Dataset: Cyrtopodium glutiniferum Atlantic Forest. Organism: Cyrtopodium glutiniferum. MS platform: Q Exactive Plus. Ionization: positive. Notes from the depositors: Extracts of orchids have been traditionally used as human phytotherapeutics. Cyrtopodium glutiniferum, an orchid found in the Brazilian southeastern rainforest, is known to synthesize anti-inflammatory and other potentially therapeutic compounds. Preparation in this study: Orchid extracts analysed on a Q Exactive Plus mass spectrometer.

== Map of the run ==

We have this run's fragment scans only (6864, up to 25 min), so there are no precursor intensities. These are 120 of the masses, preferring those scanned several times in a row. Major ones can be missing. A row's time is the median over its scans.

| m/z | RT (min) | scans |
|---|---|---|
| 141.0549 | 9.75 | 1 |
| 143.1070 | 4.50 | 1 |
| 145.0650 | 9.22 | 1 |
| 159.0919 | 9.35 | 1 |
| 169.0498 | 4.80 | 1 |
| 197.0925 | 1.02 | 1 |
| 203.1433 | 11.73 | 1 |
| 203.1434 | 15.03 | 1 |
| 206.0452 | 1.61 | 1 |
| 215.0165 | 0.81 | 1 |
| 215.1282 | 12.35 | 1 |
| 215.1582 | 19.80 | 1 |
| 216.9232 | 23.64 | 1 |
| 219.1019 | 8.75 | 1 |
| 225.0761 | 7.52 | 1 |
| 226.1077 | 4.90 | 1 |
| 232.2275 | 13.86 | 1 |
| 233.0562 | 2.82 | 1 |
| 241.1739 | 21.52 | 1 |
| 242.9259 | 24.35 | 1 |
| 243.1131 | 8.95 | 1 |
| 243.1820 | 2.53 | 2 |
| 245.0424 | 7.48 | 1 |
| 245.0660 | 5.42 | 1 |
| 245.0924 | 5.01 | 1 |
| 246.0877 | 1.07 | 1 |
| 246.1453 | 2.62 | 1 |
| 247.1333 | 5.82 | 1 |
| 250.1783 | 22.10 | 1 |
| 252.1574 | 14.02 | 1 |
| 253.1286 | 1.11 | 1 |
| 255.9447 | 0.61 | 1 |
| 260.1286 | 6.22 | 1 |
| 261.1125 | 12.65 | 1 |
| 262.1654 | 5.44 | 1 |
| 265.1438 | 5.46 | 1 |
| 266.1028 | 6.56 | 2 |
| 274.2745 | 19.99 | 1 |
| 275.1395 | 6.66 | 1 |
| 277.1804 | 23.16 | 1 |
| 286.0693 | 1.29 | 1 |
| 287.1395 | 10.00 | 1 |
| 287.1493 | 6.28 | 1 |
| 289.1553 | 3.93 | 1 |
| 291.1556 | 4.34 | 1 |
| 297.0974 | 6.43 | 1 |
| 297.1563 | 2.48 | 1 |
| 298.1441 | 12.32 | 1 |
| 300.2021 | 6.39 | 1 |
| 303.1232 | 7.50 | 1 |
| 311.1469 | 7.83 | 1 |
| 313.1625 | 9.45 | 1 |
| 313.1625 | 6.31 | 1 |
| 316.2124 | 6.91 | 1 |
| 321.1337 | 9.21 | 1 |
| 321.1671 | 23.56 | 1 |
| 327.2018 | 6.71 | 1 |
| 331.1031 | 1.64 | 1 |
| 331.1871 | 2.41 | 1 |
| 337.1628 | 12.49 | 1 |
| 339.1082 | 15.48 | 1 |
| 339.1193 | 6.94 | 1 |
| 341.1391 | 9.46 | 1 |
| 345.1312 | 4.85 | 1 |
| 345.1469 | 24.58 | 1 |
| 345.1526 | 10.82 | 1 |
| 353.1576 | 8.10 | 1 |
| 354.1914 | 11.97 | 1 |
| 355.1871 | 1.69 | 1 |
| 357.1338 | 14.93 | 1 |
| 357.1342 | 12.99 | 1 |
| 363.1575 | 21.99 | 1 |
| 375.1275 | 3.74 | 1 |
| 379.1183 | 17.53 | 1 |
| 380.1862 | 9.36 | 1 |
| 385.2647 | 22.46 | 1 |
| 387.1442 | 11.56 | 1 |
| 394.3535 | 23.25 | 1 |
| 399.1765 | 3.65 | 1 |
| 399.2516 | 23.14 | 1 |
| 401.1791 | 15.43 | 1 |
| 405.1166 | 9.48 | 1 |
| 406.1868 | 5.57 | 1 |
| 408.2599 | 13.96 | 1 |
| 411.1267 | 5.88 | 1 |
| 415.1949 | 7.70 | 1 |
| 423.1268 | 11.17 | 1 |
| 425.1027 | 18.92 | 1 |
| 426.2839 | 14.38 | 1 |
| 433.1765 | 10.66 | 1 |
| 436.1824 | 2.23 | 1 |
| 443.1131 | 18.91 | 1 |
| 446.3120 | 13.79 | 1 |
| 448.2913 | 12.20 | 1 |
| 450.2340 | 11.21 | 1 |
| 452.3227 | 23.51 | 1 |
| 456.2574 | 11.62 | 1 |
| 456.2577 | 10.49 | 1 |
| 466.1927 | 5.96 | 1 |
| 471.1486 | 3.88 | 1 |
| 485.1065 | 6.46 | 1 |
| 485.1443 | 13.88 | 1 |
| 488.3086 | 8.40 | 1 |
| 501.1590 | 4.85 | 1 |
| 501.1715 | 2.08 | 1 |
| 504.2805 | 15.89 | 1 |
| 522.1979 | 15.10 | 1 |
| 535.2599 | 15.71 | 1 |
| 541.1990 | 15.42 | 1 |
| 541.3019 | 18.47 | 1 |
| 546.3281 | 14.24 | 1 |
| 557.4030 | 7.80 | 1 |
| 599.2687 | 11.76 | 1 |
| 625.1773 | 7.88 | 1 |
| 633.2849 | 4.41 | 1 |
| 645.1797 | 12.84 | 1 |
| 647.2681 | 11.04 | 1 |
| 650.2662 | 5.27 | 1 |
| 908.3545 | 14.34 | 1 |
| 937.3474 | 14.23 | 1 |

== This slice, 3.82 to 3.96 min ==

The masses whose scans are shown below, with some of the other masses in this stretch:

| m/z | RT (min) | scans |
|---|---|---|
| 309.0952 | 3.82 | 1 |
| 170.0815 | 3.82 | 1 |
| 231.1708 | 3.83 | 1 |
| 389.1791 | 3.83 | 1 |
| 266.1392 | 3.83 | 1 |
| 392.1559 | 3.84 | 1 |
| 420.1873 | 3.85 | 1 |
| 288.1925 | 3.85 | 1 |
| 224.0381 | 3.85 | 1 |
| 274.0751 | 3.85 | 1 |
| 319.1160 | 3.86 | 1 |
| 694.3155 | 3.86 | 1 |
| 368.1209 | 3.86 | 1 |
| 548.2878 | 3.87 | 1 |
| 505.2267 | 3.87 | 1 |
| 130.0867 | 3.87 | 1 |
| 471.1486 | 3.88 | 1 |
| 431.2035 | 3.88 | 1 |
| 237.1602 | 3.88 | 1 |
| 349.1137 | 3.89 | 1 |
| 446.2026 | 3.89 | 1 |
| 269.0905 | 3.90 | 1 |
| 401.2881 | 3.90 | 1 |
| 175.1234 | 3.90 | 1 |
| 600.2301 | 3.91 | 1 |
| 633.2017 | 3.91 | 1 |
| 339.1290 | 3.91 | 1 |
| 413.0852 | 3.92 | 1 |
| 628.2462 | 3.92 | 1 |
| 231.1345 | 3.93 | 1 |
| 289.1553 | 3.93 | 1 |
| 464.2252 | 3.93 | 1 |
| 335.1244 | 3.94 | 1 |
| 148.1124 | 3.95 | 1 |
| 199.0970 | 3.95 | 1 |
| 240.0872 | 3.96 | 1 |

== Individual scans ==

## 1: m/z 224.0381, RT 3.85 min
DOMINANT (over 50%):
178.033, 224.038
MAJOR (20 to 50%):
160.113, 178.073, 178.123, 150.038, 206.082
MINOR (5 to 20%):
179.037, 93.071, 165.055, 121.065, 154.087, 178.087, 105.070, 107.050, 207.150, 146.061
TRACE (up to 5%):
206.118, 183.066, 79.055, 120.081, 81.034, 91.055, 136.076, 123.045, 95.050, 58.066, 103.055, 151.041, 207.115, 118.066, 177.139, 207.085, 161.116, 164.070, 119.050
Likely formula C10H9NO3S ([M+H]+, ion C10H10NO3S+). Estimated probability 0.78.
Peak assignments: 79.055 C6H7+ (C4H3NO3S lost) | 81.034 C5H5O+ (C5H5NO2S lost) | 91.055 C7H7+ (C3H3NO3S lost) | 93.071 C7H9+ (C3HNO3S lost) | 105.070 C8H9+ (C2HNO3S lost) | 107.050 C7H7O+ (C3H3NO2S lost) | 120.081 C8H10N+ (C2O3S lost) | 121.065 C8H9O+ (C2HNO2S lost) | 146.061 C9H8NO+ (CH2O2S lost) | 150.038 C8H8NS+ (C2H2O3 lost) | 165.055 C9H9O3+ (CHNS lost) | 178.033 C9H8NOS+ (CH2O2 lost) | 224.038 C10H10NO3S+ (precursor)

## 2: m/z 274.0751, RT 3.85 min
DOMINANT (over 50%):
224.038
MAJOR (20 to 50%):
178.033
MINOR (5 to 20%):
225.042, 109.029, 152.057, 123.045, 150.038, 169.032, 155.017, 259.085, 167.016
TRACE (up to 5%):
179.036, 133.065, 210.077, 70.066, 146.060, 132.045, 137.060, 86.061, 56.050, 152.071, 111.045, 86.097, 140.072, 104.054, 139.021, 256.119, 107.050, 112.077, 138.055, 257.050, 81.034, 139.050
Ion formula probably C11H16NO5S+. Estimated probability 0.61.
Peak assignments: 109.029 C6H5O2+ (C5H11NO3S lost) | 123.045 C7H7O2+ (C4H9NO3S lost) | 133.065 C9H9O+ (C2H7NO4S lost) | 150.038 C8H8NS+ (C3H8O5 lost) | 152.057 C4H10NO5+ (C7H6S lost) | 155.017 C7H7O2S+ (C4H9NO3 lost) | 167.016 C8H7O2S+ (C3H9NO3 lost) | 169.032 C8H9O2S+ (C3H7NO3 lost) | 178.033 C9H8NOS+ | 210.077 C10H12NO4+ (CH4OS lost) | 224.038 C10H10NO3S+

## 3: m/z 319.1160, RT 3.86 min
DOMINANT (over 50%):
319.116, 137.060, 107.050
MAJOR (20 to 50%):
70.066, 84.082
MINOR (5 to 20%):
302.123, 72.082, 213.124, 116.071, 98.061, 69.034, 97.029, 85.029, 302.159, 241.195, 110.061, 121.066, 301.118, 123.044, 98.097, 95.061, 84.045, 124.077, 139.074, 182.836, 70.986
Fragments with one fitting formula: 124.077 C7H10NO+, 123.044 C7H7O2+, 121.066 C8H9O+, 116.071 C5H10NO2+, 110.061 C6H8NO+, 107.050 C7H7O+, 98.097 C6H12N+, 98.061 C5H8NO+, 97.029 C5H5O2+, 85.029 C4H5O2+, 84.082 C5H10N+, 84.045 C4H6NO+, 72.082 C4H10N+, 70.066 C4H8N+. Often a marker: 84.082 (lysine or pipecolate immonium), 70.066 (proline immonium); isomers are possible. No confident formula. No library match.

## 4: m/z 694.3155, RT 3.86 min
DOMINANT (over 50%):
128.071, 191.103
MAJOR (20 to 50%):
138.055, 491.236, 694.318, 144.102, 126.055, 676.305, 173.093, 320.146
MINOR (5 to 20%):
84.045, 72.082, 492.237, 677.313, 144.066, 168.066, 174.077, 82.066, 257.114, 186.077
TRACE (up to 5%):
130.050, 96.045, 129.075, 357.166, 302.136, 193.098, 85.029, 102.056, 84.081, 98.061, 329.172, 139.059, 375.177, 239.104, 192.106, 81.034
Losses from the precursor: C8H13NO5 to 491.236. Ranked ion formulas (unconfirmed): C37H45FN3O9+, score 0.87. If right, neutral C37H44FN3O9, [M+H]+. If C37H45FN3O9+: assigned product ions: 676.305 C37H43FN3O8+, 491.236 C29H32FN2O4+, 257.114 C11H17N2O5+, 191.103 C7H15N2O4+, 186.077 C8H12NO4+, 174.077 C7H12NO4+, 173.093 C7H13N2O3+, 168.066 C8H10NO3+, 144.102 C7H14NO2+, 144.066 C6H10NO3+, 138.055 C7H8NO2+, 128.071 C6H10NO2+, 126.055 C6H8NO2+, 84.045 C4H6NO+, 82.066 C5H8N+, 72.082 C4H10N+. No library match.

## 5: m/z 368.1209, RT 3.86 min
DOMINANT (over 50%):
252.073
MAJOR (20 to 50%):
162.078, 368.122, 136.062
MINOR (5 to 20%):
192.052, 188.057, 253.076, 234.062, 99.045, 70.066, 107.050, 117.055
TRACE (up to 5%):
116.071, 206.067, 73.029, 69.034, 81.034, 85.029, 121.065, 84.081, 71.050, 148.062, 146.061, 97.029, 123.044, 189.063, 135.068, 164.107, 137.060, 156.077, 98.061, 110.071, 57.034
Likely formula C14H17N5O7 ([M+H]+, ion C14H18N5O7+). Estimated probability 0.98. Class: Purine nucleosides.
Peak assignments: 70.066 C4H8N+ | 99.045 C5H7O2+ | 107.050 C7H7O+ | 116.071 C5H10NO2+ | 117.055 C5H9O3+ | 136.062 C5H6N5+ | 252.073 C9H10N5O4+ (C5H8O3 lost) | 368.122 C14H18N5O7+ (precursor)
Chance of each structure for C14H17N5O7 [M+H]+: 0.21 O=C(O)CC(Nc1ncnc2c1ncn2C1CC(O)C(CO)O1)C(=O)O (in silico) | 0.79 not listed

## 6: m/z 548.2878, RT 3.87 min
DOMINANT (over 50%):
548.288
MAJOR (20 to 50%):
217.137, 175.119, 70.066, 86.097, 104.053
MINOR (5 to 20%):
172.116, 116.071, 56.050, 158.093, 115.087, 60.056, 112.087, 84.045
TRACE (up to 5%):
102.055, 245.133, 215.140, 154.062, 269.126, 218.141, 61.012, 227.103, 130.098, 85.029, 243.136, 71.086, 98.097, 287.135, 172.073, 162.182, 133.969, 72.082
Composition C22H42N7O7S+; not identified further. Estimated probability 0.99. Class: Polypeptides.
Peak assignments: 56.050 C3H6N+ | 61.012 C2H5S+ | 70.066 C4H8N+ | 71.086 C5H11+ | 72.082 C4H10N+ | 84.045 C4H6NO+ | 85.029 C4H5O2+ | 86.097 C5H12N+ | 98.097 C6H12N+ | 102.055 C4H8NO2+ | 104.053 C4H10NS+ | 112.087 C5H10N3+ | 115.087 C5H11N2O+ | 116.071 C5H10NO2+ | 130.098 C5H12N3O+ | 154.062 C6H8N3O2+ | 158.093 C6H12N3O2+ | 172.073 C6H10N3O3+ | 172.116 C9H18NS+ | 175.119 C6H15N4O2+ | 215.140 C10H19N2O3+ | 217.137 C10H21N2OS+ | 227.103 C10H15N2O4+ | 243.136 C12H15N6+ | 269.126 C11H17N4O4+ | 548.288 C22H42N7O7S+ (precursor)

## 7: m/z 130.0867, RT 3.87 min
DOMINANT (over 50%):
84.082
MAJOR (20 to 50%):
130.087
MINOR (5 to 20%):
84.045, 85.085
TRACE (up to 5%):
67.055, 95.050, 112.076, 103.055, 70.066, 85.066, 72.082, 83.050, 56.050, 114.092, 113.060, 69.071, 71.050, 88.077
Composition C6H12NO2+; not identified further. Estimated probability 1.00. Class: Carboxylic acids and derivatives.
Peak assignments: 84.045 C4H6NO+ (C2H6O lost) | 84.082 C5H10N+ (CH2O2 lost) | 130.087 C6H12NO2+ (precursor)

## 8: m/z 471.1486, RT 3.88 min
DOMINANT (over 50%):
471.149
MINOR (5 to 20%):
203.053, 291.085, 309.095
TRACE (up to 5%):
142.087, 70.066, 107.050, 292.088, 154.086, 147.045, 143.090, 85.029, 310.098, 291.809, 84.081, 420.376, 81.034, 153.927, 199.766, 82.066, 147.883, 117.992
Losses from the precursor: C6H10O5 to 309.095. Fragments with one fitting formula: 142.087 C7H12NO2+, 107.050 C7H7O+, 85.029 C4H5O2+, 84.081 C5H10N+, 70.066 C4H8N+. Often a marker: 70.066 (proline immonium); isomers are possible. No confident formula. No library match.

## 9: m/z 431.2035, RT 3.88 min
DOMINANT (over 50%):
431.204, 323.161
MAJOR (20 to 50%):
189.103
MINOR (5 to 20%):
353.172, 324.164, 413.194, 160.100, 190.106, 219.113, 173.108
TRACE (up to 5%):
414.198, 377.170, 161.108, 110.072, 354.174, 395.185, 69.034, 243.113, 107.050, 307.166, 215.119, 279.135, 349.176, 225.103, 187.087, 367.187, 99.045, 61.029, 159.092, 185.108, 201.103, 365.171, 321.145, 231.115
Ion formula probably C19H31N2O9+. Estimated probability 0.59.
Peak assignments: 160.100 C10H12N2+• | 161.108 C10H13N2+ | 173.108 C11H13N2+ | 189.103 C11H13N2O+ | 219.113 C12H15N2O2+ | 323.161 C16H23N2O5+ (C3H8O4 lost) | 353.172 C17H25N2O6+ (C2H6O3 lost) | 413.194 C19H29N2O8+ (H2O lost) | 431.204 C19H31N2O9+ (precursor)

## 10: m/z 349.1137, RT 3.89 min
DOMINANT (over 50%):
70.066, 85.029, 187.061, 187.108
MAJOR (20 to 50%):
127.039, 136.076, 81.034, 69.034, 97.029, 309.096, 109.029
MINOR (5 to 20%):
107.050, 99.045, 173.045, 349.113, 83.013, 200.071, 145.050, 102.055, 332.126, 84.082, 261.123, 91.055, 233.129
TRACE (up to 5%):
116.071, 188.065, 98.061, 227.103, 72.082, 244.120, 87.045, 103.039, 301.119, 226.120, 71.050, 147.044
Losses from the precursor: C6H10O5 to 187.061. Fragments with one fitting formula: 173.045 C7H9O5+, 145.050 C6H9O4+, 136.076 C8H10NO+, 127.039 C6H7O3+, 109.029 C6H5O2+, 107.050 C7H7O+, 102.055 C4H8NO2+, 99.045 C5H7O2+, 97.029 C5H5O2+, 91.055 C7H7+, 85.029 C4H5O2+, 84.082 C5H10N+, 83.013 C4H3O2+, 81.034 C5H5O+, 69.034 C4H5O+. Often a marker: 136.076 (tyrosine immonium); isomers are possible. No confident formula. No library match.

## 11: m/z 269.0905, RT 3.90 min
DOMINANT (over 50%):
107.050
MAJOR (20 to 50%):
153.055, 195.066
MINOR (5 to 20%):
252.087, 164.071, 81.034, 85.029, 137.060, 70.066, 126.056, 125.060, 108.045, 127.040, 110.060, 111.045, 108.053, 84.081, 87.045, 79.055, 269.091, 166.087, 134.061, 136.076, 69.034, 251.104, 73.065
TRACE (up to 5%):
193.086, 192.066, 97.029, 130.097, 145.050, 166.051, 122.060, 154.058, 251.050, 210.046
[M+K]+ of C10H18N2O4; a weak lead is valerylglutamine, CCCCC(=O)NC(CCC(N)=O)C(=O)O or something close to it. Estimated probability 0.53. Class: Carboxylic acids and derivatives. This ion alone may not settle the call.
Peak assignments: 69.034 C4H5O+ | 70.066 C4H8N+ (C6H10KNO4 lost) | 73.065 C4H9O+ (C6H9KN2O3 lost) | 79.055 C6H7+ (C4H11KN2O4 lost) | 81.034 C5H5O+ (C5H13KN2O3 lost) | 84.081 C5H10N+ (C5H8KNO4 lost) | 85.029 C4H5O2+ (C6H13KN2O2 lost) | 87.045 C4H7O2+ (C6H11KN2O2 lost) | 97.029 C5H5O2+ (C5H13KN2O2 lost) | 107.050 C7H7O+ | 108.045 C6H6NO+ | 110.060 C6H8NO+ (C4H10KNO3 lost) | 111.045 C6H7O2+ (C4H11KN2O2 lost) | 125.060 C7H9O2+ (C3H9KN2O2 lost) | 126.056 C6H8NO2+ (C4H10KNO2 lost) | 127.040 C6H7O3+ (C4H11KN2O lost) | 134.061 C8H8NO+ | 136.076 C8H10NO+ | 137.060 C8H9O2+ | 145.050 C6H9O4+ (C4H9KN2 lost) | 153.055 C8H9O3+ | 164.071 C9H10NO2+ | 166.087 C9H12NO2+ | 269.091 C10H18KN2O4+ (precursor)

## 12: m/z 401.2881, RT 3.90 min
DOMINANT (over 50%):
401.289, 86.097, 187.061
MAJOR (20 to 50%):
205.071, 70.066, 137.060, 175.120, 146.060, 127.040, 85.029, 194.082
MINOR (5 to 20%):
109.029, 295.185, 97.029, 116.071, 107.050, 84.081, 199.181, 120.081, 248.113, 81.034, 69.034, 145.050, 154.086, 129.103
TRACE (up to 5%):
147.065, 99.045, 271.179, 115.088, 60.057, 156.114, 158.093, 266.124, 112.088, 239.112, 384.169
Fragments with one fitting formula: 156.114 C7H14N3O+, 146.060 C9H8NO+, 129.103 C6H13N2O+, 127.040 C6H7O3+, 120.081 C8H10N+, 116.071 C5H10NO2+, 112.088 C5H10N3+, 109.029 C6H5O2+, 107.050 C7H7O+, 99.045 C5H7O2+, 97.029 C5H5O2+, 86.097 C5H12N+, 85.029 C4H5O2+, 84.081 C5H10N+, 81.034 C5H5O+. Often a marker: 120.081 (phenylalanine immonium), 86.097 (leucine or isoleucine immonium), 84.081 (lysine or pipecolate immonium); isomers are possible. No confident formula. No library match.

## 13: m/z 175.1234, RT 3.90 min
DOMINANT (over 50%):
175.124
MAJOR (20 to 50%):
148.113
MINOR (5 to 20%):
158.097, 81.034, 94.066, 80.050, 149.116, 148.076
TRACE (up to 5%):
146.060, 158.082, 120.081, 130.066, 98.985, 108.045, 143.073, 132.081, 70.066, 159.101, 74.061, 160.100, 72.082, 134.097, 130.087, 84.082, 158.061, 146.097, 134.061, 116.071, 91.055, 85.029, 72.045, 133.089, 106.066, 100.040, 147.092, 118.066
Composition C11H15N2+; not identified further. Possibly formed in the source. Estimated probability 0.95.
Peak assignments: 70.066 C4H8N+ (C7H7N lost) | 72.082 C4H10N+ (C7H5N lost) | 80.050 C5H6N+ (C6H9N lost) | 84.082 C5H10N+ (C6H5N lost) | 94.066 C6H8N+ (C5H7N lost) | 120.081 C8H10N+ (C3H5N lost) | 130.066 C9H8N+ (C2H7N lost) | 132.081 C9H10N+ (C2H5N lost) | 134.097 C9H12N+ (C2H3N lost) | 146.097 C10H12N+ (CH3N lost) | 148.113 C10H14N+ (HCN lost) | 158.097 C11H12N+ (NH3 lost) | 175.124 C11H15N2+ (precursor)

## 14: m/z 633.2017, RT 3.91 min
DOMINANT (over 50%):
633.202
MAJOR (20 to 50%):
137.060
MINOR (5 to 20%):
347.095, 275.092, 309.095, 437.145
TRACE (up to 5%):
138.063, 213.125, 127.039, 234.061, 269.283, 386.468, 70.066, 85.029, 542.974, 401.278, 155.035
Losses from the precursor: C12H20O10 to 309.095. Fragments with one fitting formula: 155.035 C7H7O4+, 85.029 C4H5O2+, 70.066 C4H8N+. No confident formula. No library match.

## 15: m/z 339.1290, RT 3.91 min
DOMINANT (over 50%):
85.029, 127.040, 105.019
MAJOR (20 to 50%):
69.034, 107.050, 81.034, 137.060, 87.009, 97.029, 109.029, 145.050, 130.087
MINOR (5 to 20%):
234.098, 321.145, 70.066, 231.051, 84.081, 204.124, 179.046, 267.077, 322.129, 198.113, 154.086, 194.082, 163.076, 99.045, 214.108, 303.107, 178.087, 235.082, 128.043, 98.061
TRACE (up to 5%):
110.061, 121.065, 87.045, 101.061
Fragments with one fitting formula: 145.050 C6H9O4+, 137.060 C8H9O2+, 130.087 C6H12NO2+, 127.040 C6H7O3+, 109.029 C6H5O2+, 107.050 C7H7O+, 105.019 C3H5O4+, 99.045 C5H7O2+, 98.061 C5H8NO+, 97.029 C5H5O2+, 85.029 C4H5O2+, 84.081 C5H10N+, 81.034 C5H5O+, 70.066 C4H8N+. Often a marker: 70.066 (proline immonium); isomers are possible. No confident formula. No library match.

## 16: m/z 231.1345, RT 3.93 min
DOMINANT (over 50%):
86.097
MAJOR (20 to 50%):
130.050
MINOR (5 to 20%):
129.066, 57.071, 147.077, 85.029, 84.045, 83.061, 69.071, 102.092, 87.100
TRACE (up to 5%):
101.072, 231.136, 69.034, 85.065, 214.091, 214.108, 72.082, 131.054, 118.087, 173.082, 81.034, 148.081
Elutes with scan 11, and together they fit one molecule, C10H18N2O4, as [M+K]+ there and [M+H]+ here. [M+H]+ of C10H18N2O4; a weak lead is valerylglutamine, CCCCC(=O)NC(CCC(N)=O)C(=O)O or something close to it. Estimated probability 0.60.
Peak assignments: 57.071 C4H9+ (C6H10N2O4 lost) | 69.071 C5H9+ (C5H10N2O4 lost) | 83.061 C4H7N2+ (C6H12O4 lost) | 84.045 C4H6NO+ (C6H13NO3 lost) | 85.029 C4H5O2+ (C6H14N2O2 lost) | 86.097 C5H12N+ (C5H7NO4 lost) | 101.072 C4H9N2O+ (C6H10O3 lost) | 102.092 C5H12NO+ (C5H7NO3 lost) | 129.066 C5H9N2O2+ (C5H10O2 lost) | 130.050 C5H8NO3+ (C5H11NO lost) | 147.077 C5H11N2O3+ (C5H8O lost) | 231.136 C10H19N2O4+ (precursor)
Chance of each structure for C10H18N2O4 [M+H]+: 0.08 valerylglutamine, CCCCC(=O)NC(CCC(N)=O)C(=O)O | 0.04 isovalerylglutamine, CC(C)CC(=O)NC(CCC(N)=O)C(=O)O | 0.88 not listed

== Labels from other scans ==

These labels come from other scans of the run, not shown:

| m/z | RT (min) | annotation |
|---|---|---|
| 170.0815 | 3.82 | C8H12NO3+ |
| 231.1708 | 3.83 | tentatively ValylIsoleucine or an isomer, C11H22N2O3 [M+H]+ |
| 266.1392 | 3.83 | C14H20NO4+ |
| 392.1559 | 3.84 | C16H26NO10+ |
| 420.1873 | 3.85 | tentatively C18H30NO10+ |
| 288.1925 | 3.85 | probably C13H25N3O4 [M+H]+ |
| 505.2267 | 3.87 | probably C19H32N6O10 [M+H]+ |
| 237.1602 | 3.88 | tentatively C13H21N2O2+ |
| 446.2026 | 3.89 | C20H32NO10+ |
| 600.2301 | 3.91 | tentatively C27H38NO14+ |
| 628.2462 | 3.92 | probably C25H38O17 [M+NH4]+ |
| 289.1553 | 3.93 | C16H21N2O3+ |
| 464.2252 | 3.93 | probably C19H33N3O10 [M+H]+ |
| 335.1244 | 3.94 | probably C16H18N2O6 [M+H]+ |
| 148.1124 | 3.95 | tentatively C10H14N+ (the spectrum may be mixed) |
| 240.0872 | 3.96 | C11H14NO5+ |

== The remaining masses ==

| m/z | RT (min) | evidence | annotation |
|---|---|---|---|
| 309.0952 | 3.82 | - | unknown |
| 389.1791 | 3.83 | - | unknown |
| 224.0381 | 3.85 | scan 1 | probably C10H9NO3S [M+H]+ |
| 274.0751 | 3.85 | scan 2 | tentatively C11H16NO5S+ |
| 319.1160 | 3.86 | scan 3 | unknown |
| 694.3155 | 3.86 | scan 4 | unknown |
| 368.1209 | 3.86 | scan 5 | probably C14H17N5O7 [M+H]+ |
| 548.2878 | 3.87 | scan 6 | C22H42N7O7S+ |
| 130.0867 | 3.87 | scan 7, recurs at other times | C6H12NO2+ (perhaps background, or a peak's tail) |
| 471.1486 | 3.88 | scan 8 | unknown |
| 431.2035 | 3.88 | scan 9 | tentatively C19H31N2O9+ |
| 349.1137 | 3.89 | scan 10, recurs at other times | unknown (perhaps background, or a peak's tail) |
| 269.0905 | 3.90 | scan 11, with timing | probably [M+K]+ of the molecule that gives 231.1345 (tentatively valerylglutamine or an isomer) |
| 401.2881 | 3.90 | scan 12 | unknown |
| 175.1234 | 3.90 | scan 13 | C11H15N2+ |
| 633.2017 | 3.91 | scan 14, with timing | probably [M+Na]+ of the molecule that gives 628.2462 (C25H38O17) |
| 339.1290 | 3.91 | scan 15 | unknown |
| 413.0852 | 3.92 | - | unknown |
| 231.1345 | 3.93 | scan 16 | tentatively valerylglutamine or an isomer, C10H18N2O4 [M+H]+ |
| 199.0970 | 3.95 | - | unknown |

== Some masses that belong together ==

- At 3.92 min, 2 masses probably come from one molecule, C25H38O17: 628.2462 [M+NH4]+ and 633.2017 [M+Na]+.
- At 3.93 min, 2 masses probably come from one molecule, tentatively valerylglutamine or an isomer (C10H18N2O4): 231.1345 [M+H]+ and 269.0905 [M+K]+.